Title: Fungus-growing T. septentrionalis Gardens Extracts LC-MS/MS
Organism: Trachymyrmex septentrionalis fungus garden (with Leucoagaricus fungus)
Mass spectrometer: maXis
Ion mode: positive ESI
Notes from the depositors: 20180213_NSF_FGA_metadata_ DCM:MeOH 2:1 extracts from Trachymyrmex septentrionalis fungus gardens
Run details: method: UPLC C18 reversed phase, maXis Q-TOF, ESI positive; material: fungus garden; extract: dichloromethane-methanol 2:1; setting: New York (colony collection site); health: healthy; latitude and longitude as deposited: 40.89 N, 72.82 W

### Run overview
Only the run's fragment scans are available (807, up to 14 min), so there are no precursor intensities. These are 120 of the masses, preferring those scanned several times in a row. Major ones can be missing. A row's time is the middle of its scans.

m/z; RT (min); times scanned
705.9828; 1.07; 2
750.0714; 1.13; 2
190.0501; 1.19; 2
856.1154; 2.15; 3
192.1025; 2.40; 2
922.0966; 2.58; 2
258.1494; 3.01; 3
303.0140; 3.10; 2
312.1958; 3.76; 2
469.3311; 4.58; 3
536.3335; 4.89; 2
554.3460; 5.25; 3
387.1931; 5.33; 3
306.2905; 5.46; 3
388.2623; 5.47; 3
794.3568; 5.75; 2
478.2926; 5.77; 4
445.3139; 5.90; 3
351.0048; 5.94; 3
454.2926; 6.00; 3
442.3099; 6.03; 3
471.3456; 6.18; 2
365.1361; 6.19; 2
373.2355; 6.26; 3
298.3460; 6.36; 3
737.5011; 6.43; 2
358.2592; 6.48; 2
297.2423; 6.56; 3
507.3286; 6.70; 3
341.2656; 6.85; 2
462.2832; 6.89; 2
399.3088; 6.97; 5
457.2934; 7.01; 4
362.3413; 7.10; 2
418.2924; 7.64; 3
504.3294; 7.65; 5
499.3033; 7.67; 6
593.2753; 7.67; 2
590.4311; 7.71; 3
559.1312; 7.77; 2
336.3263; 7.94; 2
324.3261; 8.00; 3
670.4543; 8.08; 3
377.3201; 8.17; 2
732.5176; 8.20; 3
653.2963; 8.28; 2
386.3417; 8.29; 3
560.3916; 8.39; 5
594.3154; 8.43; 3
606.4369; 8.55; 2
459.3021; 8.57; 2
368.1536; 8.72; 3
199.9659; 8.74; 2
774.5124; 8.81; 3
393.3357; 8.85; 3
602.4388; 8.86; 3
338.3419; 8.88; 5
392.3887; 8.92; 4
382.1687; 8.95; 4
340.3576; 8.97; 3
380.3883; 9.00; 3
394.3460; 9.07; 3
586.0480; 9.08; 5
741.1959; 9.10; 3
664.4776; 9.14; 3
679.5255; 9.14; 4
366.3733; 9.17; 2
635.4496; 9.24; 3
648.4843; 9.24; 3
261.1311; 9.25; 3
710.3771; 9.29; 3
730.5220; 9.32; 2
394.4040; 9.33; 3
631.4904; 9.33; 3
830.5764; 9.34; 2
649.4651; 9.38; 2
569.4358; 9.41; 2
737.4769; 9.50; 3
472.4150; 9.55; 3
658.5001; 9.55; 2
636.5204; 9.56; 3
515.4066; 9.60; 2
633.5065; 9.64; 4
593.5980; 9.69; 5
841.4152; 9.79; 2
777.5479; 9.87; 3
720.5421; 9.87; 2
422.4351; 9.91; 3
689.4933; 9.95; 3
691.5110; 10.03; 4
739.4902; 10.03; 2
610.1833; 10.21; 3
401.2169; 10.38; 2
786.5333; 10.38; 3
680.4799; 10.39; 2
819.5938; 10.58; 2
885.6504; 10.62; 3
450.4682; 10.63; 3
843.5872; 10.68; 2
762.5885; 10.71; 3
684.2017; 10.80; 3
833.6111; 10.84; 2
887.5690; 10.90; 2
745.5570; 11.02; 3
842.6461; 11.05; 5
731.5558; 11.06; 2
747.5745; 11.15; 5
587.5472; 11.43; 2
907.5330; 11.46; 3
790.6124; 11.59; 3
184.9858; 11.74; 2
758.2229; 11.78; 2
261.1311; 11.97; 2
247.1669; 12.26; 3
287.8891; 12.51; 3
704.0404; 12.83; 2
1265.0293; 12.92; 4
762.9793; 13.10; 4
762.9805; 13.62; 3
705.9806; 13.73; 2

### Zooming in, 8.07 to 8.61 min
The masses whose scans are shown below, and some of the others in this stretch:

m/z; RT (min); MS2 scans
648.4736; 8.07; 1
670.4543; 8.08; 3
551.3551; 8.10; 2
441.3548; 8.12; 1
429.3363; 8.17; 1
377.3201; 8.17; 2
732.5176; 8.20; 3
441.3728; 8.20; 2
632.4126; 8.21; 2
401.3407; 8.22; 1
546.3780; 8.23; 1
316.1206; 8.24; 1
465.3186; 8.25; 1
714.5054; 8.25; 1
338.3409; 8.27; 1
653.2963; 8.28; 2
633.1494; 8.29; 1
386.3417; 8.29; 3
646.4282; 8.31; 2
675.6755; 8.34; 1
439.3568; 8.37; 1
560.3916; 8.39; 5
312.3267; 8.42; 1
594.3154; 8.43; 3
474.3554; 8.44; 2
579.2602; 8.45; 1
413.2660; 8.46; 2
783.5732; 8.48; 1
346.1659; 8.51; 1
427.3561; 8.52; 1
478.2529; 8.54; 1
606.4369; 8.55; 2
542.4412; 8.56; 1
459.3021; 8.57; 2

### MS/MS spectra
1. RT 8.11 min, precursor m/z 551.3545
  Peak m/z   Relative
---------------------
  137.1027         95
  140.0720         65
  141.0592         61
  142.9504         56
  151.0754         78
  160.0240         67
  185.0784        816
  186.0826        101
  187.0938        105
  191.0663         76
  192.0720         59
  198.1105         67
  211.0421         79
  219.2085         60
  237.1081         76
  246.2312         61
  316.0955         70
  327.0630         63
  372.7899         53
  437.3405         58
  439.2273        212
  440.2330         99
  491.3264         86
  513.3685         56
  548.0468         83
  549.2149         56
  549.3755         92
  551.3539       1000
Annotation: Likely formula C29H52O8 ([M+Na]+, ion C29H52NaO8+). A better scan would help confirm this. Estimated probability 0.75.
Peak formulas, by exact mass: 551.3539 C29H52NaO8+ precursor; 439.2273 C21H36NaO8+; 237.1081 C11H18NaO4+; 187.0938 C7H16NaO4+; 185.0784 C7H14NaO4+; 151.0754 C9H11O2+

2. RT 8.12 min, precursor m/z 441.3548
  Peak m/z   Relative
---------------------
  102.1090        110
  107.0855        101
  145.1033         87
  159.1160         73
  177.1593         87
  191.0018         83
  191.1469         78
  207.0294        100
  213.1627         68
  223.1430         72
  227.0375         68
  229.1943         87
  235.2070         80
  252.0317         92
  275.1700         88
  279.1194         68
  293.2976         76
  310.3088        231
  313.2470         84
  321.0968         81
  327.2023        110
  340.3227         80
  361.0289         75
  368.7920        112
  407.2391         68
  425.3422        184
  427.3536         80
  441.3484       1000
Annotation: Fragments with one fitting formula: 107.0855 C8H11+.

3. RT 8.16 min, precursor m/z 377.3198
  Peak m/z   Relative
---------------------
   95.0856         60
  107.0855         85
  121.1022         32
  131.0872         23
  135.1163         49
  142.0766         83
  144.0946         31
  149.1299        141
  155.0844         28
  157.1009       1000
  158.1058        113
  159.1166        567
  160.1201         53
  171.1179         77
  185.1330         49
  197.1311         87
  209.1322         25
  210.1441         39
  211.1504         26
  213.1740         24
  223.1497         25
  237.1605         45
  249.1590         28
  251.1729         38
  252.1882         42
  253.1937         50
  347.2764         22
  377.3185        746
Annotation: Best ion formula, uncertain: C28H41+. Estimated probability 0.75.
Peak formulas, by exact mass: 377.3185 C28H41+ precursor; 253.1937 C19H25+; 197.1311 C15H17+; 185.1330 C14H17+; 171.1179 C13H15+; 159.1166 C12H15+; 157.1009 C12H13+; 135.1163 C10H15+; 107.0855 C8H11+; 95.0856 C7H11+

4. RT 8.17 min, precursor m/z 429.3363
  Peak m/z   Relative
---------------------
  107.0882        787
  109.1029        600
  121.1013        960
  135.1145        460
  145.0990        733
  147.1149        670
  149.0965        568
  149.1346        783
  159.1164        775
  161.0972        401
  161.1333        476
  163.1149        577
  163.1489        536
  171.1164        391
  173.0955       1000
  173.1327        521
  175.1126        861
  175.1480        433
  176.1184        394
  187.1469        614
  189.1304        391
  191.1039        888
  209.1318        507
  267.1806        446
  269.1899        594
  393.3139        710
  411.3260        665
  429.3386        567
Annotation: Likely formula C28H44O3 ([M+H]+, ion C28H45O3+). Estimated probability 0.74. Class: Steroids and steroid derivatives.
Possible structures for C28H44O3 [M+H]+ (probability): Ergosterol peroxide, CC(C)C(C)C=CC(C)C1CCC2C1(C)CCC1C23C=CC2(CC(O)CCC12C)OO3, p=0.29; CC(C)CC=CC(C)C1CCC2C1(C)CCC1C23C=CC2(CC(C)(O)CCC12C)OO3, p=0.09; CC(C)C(C)C=CC(C)C1CCC2(C)C1CCC1C3(C)CCC(O)CC34C=CC12OO4, p=0.04; something else, p=0.58
Peak formulas, by exact mass: 429.3386 C28H45O3+ precursor; 411.3260 C28H43O2+ (H2O lost); 393.3139 C28H41O+ (2 H2O lost); 269.1899 C19H25O+; 209.1318 C16H17+; 187.1469 C14H19+; 175.1480 C13H19+; 175.1126 C12H15O+; 173.1327 C13H17+; 173.0955 C12H13O+; 171.1164 C13H15+; 163.1489 C12H19+; 161.1333 C12H17+; 161.0972 C11H13O+; 159.1164 C12H15+; 149.0965 C10H13O+; 121.1013 C9H13+

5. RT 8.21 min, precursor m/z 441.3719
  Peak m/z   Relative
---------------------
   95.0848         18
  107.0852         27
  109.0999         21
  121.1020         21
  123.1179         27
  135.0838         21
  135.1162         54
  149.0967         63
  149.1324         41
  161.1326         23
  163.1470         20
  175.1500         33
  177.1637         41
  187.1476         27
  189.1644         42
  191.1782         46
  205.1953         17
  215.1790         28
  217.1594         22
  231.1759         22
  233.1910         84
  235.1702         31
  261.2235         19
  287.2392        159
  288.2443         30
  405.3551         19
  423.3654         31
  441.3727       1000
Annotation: Formula C30H48O2, ion [M+H]+. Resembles 11-oxo-alpha-amyrin (C1(C)C(C)CCC2(C)CCC3(C)C(=CC(=O)C4C5(C)CCC(O)C(C)(C)C5CCC43C)C12) but not peak for peak; possibly an isomer. Class: Lipids and lipid-like molecules > Prenol lipids.
Peak formulas, by exact mass: 441.3727 C30H49O2+ precursor; 423.3654 C30H47O+ (H2O lost); 287.2392 C20H31O+; 235.1702 C15H23O2+; 233.1910 C16H25O+; 215.1790 C16H23+; 191.1782 C14H23+; 189.1644 C14H21+; 187.1476 C14H19+; 177.1637 C13H21+; 163.1470 C12H19+; 161.1326 C12H17+; 149.1324 C11H17+; 149.0967 C10H13O+; 135.1162 C10H15+; 123.1179 C9H15+; 121.1020 C9H13+; 107.0852 C8H11+; 95.0848 C7H11+

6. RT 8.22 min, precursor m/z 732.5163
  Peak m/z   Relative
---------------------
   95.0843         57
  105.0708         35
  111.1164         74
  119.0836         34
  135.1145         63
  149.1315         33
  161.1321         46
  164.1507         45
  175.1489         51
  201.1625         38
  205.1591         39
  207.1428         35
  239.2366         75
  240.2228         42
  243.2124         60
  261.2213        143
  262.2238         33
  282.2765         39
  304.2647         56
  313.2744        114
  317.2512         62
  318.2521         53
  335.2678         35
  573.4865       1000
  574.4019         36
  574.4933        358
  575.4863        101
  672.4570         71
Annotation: Best ion formula, uncertain: C39H75NO9P+. Estimated probability 0.83. Class: Glycerophospholipids.
Peak formulas, by exact mass: 672.4570 C36H67NO8P+ (C3H8O lost); 574.4933 C33H69NO4P+; 573.4865 C37H65O4+; 313.2744 C19H37O3+; 304.2647 C20H34NO+; 261.2213 C18H29O+; 243.2124 C18H27+; 239.2366 C16H31O+; 175.1489 C13H19+; 161.1321 C12H17+; 111.1164 C8H15+

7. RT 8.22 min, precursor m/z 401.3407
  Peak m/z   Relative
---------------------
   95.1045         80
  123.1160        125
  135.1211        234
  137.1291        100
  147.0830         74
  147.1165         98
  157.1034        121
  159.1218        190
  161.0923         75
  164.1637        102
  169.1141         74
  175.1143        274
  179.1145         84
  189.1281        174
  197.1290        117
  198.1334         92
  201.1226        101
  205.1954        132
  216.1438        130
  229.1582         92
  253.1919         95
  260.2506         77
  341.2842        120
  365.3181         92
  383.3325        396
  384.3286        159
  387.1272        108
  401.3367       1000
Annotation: Precursor loses H2O to 383.3325, 2 H2O to 365.3181.

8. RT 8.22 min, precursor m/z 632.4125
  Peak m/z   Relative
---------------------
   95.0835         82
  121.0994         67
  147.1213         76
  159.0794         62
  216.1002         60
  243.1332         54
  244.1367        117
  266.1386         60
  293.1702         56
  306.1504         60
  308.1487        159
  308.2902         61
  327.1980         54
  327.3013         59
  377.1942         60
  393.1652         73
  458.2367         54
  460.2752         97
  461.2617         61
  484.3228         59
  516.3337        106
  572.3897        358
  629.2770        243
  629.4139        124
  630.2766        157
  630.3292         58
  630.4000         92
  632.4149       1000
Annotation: Precursor loses C2H4O2 to 572.3897.

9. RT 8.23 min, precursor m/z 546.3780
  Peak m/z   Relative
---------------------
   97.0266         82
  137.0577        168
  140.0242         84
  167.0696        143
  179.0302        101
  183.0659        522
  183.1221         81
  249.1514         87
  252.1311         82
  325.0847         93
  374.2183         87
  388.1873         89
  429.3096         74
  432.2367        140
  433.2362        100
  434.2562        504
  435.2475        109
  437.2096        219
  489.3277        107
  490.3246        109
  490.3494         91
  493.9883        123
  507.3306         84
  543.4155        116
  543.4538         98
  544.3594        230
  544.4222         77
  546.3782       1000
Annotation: Ranked ion formulas (unconfirmed): C32H52NO6+ 0.27.

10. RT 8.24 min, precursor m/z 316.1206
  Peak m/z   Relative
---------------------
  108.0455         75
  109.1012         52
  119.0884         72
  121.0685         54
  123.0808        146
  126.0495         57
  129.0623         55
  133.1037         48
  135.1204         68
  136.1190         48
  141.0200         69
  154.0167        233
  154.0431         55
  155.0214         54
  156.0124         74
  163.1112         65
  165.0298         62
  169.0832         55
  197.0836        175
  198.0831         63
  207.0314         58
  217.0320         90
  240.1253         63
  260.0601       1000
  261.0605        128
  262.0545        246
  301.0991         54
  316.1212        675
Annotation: [M+H]+ of C17H18ClN3O, probably Bumetrizole, Cc1cc(-n2nc3ccc(Cl)cc3n2)c(O)c(C(C)(C)C)c1. Estimated probability 0.83. Class: Azoles.
Possible structures for C17H18ClN3O [M+H]+ (probability): Bumetrizole, Cc1cc(-n2nc3ccc(Cl)cc3n2)c(O)c(C(C)(C)C)c1, p=0.83; something else, p=0.17
Peak formulas, by exact mass: 316.1212 C17H19ClN3O+ precursor; 260.0601 C13H11ClN3O+ (piece *c1cc(C)cc(-n2nc3ccc(Cl)cc3n2)c1O); 207.0314 C10H8ClN2O+; 197.0836 C10H14ClN2+; 163.1112 C11H15O+ (piece *c1cc(C)cc(C(C)(C)C)c1O); 154.0431 C8H9ClN+; 154.0167 C6H5ClN3+ (piece *n1nc2ccc(Cl)cc2n1); 123.0808 C8H11O+; 109.1012 C8H13+; 108.0455 C6H6NO+

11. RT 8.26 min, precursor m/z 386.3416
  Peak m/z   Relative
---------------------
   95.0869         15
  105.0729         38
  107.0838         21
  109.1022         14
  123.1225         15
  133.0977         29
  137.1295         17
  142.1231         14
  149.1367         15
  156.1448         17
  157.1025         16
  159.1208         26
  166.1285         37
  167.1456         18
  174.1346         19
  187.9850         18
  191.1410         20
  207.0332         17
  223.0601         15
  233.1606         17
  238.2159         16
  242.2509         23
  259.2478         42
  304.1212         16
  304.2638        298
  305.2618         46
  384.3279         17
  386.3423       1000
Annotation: Best ion formula, uncertain: C26H44NO+. Estimated probability 0.71.
Possible structures for C26H43NO [M+H]+ (probability): CC(CN1CCCC1)C1CCC2C3CC=C4CC(O)CCC4(C)C3CCC12C, p=0.06; CC(C1CCCCN1)C1CCC2C3CC=C4CC(O)CCC4(C)C3CCC12C, p=0.04; CC1CCC2C(CCC3C2CCC2(C)C(C(=O)NC4CCCCC4)CCC32)C1, p=0.04; C=CC1(C)CCC2C(CCC3C(C)(C(=O)NC4CCCCC4)CCCC23C)C1, p=0.04; something else, p=0.82
Peak formulas, by exact mass: 386.3423 C26H44NO+ precursor; 304.2638 C20H34NO+ (C6H10 lost); 238.2159 C15H28NO+; 157.1025 C12H13+; 142.1231 C8H16NO+; 109.1022 C8H13+; 95.0869 C7H11+

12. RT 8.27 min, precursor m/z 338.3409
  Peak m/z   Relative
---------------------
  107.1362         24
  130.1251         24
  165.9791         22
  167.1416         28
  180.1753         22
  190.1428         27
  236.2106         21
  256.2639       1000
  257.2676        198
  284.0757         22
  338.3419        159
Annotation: [M+H]+ of C22H43NO; a weak lead is N-cyclohexylhexadecanamide, CCCCCCCCCCCCCCCC(=O)NC1CCCCC1 or something close to it. A better scan would help confirm this. Estimated probability 0.67.
Peak formulas, by exact mass: 338.3419 C22H44NO+ precursor; 256.2639 C16H34NO+ (C6H10 lost)

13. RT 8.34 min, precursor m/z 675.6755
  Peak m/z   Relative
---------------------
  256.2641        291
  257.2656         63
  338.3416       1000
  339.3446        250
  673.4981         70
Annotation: Appears at about the same time as scan 12, and together they fit one molecule, C22H43NO, as [M+H]+ there and [2M+H]+ here. So this ion is probably C44H87N2O2+.
Peak formulas, by exact mass: 338.3416 C22H44NO+; 256.2641 C16H34NO+

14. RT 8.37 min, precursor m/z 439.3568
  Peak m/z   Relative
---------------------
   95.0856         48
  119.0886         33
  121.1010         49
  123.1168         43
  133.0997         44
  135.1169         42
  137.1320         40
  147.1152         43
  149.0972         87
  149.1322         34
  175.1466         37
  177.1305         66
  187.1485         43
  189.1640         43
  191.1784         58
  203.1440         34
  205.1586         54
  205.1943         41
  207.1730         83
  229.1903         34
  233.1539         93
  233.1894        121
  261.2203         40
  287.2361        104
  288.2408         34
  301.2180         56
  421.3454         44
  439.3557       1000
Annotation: Likely formula C30H46O2 ([M+H]+, ion C30H47O2+). Estimated probability 0.93. Class: Prenol lipids.
Peak formulas, by exact mass: 439.3557 C30H47O2+ precursor; 421.3454 C30H45O+ (H2O lost); 301.2180 C20H29O2+; 287.2361 C20H31O+; 261.2203 C18H29O+; 233.1894 C16H25O+; 233.1539 C15H21O2+; 207.1730 C14H23O+; 205.1943 C15H25+; 205.1586 C14H21O+; 203.1440 C14H19O+; 191.1784 C14H23+; 189.1640 C14H21+; 187.1485 C14H19+; 149.1322 C11H17+; 149.0972 C10H13O+; 137.1320 C10H17+; 135.1169 C10H15+; 123.1168 C9H15+; 121.1010 C9H13+; 95.0856 C7H11+

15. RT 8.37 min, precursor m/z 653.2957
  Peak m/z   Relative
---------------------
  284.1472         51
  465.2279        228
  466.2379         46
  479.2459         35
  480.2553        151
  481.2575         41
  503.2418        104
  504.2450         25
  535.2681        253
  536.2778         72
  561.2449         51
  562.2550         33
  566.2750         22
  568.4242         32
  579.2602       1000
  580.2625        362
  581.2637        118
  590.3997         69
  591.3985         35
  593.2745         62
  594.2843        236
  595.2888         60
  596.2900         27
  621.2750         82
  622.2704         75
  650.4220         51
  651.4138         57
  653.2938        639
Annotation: Likely formula C37H40N4O7 ([M+H]+, ion C37H41N4O7+). Estimated probability 0.76.
Possible structures for C37H40N4O7 [M+H]+ (probability): C=Cc1c2[nH]c(c1C)C=C1N=C(C(=C(O)C(=O)OC)C3=NC(=CC4=NC(=C2)C(C)=C4CC)C(C)=C3C(=O)OC)C(CCC(=O)OC)C1C, p=0.13; something else, p=0.87
Peak formulas, by exact mass: 653.2938 C37H41N4O7+ precursor; 621.2750 C36H37N4O6+ (CH4O lost); 593.2745 C35H37N4O5+ (C2H4O2 lost); 579.2602 C34H35N4O5+ (C3H6O2 lost); 480.2553 C32H34NO3+; 466.2379 C31H32NO3+; 284.1472 C9H22N3O7+

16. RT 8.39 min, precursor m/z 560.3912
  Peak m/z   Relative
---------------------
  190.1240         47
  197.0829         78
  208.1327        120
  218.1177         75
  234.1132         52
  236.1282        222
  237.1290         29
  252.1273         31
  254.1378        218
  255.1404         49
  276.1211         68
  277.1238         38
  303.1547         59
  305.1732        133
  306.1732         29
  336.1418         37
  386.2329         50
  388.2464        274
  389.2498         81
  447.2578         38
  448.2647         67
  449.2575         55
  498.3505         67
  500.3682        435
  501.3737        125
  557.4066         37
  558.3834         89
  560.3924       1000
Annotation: Likely formula C31H55NO6 ([M+Na]+, ion C31H55NNaO6+). Estimated probability 0.82.
Peak formulas, by exact mass: 560.3924 C31H55NNaO6+ precursor; 500.3682 C29H51NNaO4+ (C2H4O2 lost); 448.2647 C23H39NNaO6+; 388.2464 C21H35NNaO4+; 386.2329 C21H33NNaO4+; 336.1418 C15H23NNaO6+; 303.1547 C16H24NaO4+; 236.1282 C13H18NO3+; 234.1132 C13H16NO3+; 218.1177 C13H16NO2+; 208.1327 C12H18NO2+; 190.1240 C12H16NO+

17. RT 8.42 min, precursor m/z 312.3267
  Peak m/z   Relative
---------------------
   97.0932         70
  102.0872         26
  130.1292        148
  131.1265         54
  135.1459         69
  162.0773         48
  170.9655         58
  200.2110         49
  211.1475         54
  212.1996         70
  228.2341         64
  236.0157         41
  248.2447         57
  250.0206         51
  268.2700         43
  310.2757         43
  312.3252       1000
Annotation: The ion is C20H42NO+. A better scan would help confirm this.

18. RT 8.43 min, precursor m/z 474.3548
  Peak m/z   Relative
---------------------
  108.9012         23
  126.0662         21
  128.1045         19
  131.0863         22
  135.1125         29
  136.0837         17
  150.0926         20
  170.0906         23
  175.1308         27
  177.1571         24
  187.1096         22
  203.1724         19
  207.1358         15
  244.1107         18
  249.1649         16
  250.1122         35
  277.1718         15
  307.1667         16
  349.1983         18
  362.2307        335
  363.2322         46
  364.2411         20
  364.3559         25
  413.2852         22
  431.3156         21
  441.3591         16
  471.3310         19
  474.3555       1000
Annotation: Best ion formula, uncertain: C29H48NO4+. A better scan would help confirm this. Estimated probability 0.79.
Peak formulas, by exact mass: 474.3555 C29H48NO4+ precursor; 431.3156 C27H43O4+ (C2H5N lost); 362.2307 C21H32NO4+; 249.1649 C19H21+; 150.0926 C9H12NO+; 131.0863 C10H11+

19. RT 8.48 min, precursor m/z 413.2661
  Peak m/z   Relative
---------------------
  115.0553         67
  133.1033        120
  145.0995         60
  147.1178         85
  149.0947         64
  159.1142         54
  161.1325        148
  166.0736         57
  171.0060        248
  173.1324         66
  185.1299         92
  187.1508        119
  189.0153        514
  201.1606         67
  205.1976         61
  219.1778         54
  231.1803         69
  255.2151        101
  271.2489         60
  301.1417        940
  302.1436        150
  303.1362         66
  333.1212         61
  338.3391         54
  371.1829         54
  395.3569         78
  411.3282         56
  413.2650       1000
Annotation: [M+Na]+ of C24H38O4; a weak lead is Diisooctyl phthalate, CC(C)CCCCCOC(=O)c1ccccc1C(=O)OCCCCCC(C)C or something close to it. Estimated probability 0.55. Class: Benzene and substituted derivatives.
Peak formulas, by exact mass: 413.2650 C24H38NaO4+ precursor; 301.1417 C16H22NaO4+; 189.0153 C8H6NaO4+; 173.1324 C13H17+; 161.1325 C12H17+; 149.0947 C8H14NaO+; 147.1178 C11H15+; 115.0553 C9H7+

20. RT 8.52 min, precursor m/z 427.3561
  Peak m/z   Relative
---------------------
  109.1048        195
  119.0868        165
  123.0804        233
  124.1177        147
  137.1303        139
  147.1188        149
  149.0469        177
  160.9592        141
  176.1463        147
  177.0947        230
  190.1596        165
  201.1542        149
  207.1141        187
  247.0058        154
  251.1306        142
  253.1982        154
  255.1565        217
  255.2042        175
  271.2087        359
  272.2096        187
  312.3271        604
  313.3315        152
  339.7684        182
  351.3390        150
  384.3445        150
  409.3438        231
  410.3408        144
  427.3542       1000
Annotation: Best ion formula, uncertain: C29H47O2+. Much of the strong signal is not assigned to this ion.

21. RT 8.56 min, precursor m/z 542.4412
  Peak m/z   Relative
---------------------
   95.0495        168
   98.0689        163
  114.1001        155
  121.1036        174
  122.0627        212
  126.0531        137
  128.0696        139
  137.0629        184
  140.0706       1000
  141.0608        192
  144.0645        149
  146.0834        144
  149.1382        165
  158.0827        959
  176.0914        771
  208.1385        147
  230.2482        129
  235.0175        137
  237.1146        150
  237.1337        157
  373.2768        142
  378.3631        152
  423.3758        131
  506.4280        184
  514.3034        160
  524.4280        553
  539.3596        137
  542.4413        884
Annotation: Best ion formula, uncertain: C31H60NO6+.

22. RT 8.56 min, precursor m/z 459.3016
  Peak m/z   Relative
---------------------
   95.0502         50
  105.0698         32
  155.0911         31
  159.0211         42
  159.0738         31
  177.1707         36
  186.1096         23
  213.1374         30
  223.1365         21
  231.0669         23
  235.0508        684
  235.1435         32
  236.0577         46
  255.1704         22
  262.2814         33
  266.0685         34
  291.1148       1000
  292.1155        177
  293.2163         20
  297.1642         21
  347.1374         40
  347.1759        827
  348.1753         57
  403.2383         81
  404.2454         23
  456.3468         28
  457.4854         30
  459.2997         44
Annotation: Likely formula C28H43O3P ([M+H]+, ion C28H44O3P+). Estimated probability 0.89. Class: Benzene and substituted derivatives.
Possible structures for C28H43O3P [M+H]+ (probability): bis(2,4-ditert-butylphenyl) hydrogen phosphite, CC(C)(C)c1ccc(OP(O)Oc2ccc(C(C)(C)C)cc2C(C)(C)C)c(C(C)(C)C)c1, p=0.49; bis(3,5-ditert-butylphenyl) hydrogen phosphite, CC(C)(C)c1cc(OP(O)Oc2cc(C(C)(C)C)cc(C(C)(C)C)c2)cc(C(C)(C)C)c1, p=0.03; bis(3,4-ditert-butylphenyl) hydrogen phosphite, CC(C)(C)c1ccc(OP(O)Oc2ccc(C(C)(C)C)c(C(C)(C)C)c2)cc1C(C)(C)C, p=0.03; something else, p=0.45
Peak formulas, by exact mass: 459.2997 C28H44O3P+ precursor; 403.2383 C24H36O3P+ (C4H8 lost); 347.1759 C20H28O3P+; 291.1148 C16H20O3P+; 235.0508 C12H12O3P+; 159.0211 C6H8O3P+

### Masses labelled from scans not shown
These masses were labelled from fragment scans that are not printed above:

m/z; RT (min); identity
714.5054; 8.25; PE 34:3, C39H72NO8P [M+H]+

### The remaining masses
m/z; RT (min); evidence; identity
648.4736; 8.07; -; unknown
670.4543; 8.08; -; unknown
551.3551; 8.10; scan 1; probably C29H52O8 [M+Na]+
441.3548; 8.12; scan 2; unknown
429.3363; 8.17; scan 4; probably C28H44O3 [M+H]+
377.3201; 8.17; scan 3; tentatively C28H41+
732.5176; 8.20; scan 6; tentatively C39H75NO9P+
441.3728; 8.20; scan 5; tentatively 11-oxo-alpha-amyrin or an isomer, C30H48O2 [M+H]+
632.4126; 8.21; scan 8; unknown
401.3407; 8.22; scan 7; unknown
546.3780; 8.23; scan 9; unknown
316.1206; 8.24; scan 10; likely Bumetrizole, C17H18ClN3O [M+H]+, usually a lab contaminant
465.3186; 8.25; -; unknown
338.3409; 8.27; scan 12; tentatively N-cyclohexylhexadecanamide or an isomer, C22H43NO [M+H]+, usually a lab contaminant
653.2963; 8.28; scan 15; probably C37H40N4O7 [M+H]+
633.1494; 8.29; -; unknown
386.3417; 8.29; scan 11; tentatively C26H44NO+
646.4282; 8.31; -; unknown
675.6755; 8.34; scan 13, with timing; probably [2M+H]+ of the molecule that gives 338.3409 (tentatively N-cyclohexylhexadecanamide or an isomer), usually a lab contaminant
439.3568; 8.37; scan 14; probably C30H46O2 [M+H]+
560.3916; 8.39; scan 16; probably C31H55NO6 [M+Na]+
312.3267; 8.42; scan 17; probably C20H42NO+
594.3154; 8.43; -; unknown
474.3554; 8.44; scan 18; tentatively C29H48NO4+
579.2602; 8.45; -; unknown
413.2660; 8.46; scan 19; tentatively Diisooctyl phthalate or an isomer, C24H38O4 [M+Na]+, usually a lab contaminant
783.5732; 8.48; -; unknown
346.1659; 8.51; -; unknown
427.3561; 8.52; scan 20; tentatively C29H47O2+ (the spectrum may be mixed)
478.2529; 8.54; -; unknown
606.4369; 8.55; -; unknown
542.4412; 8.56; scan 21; tentatively C31H60NO6+
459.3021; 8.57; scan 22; probably C28H43O3P [M+H]+

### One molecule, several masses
- At 8.27 min, 2 masses probably come from one molecule, tentatively N-cyclohexylhexadecanamide or an isomer (C22H43NO), usually a lab contaminant: 338.3409 [M+H]+ and 675.6755 [2M+H]+.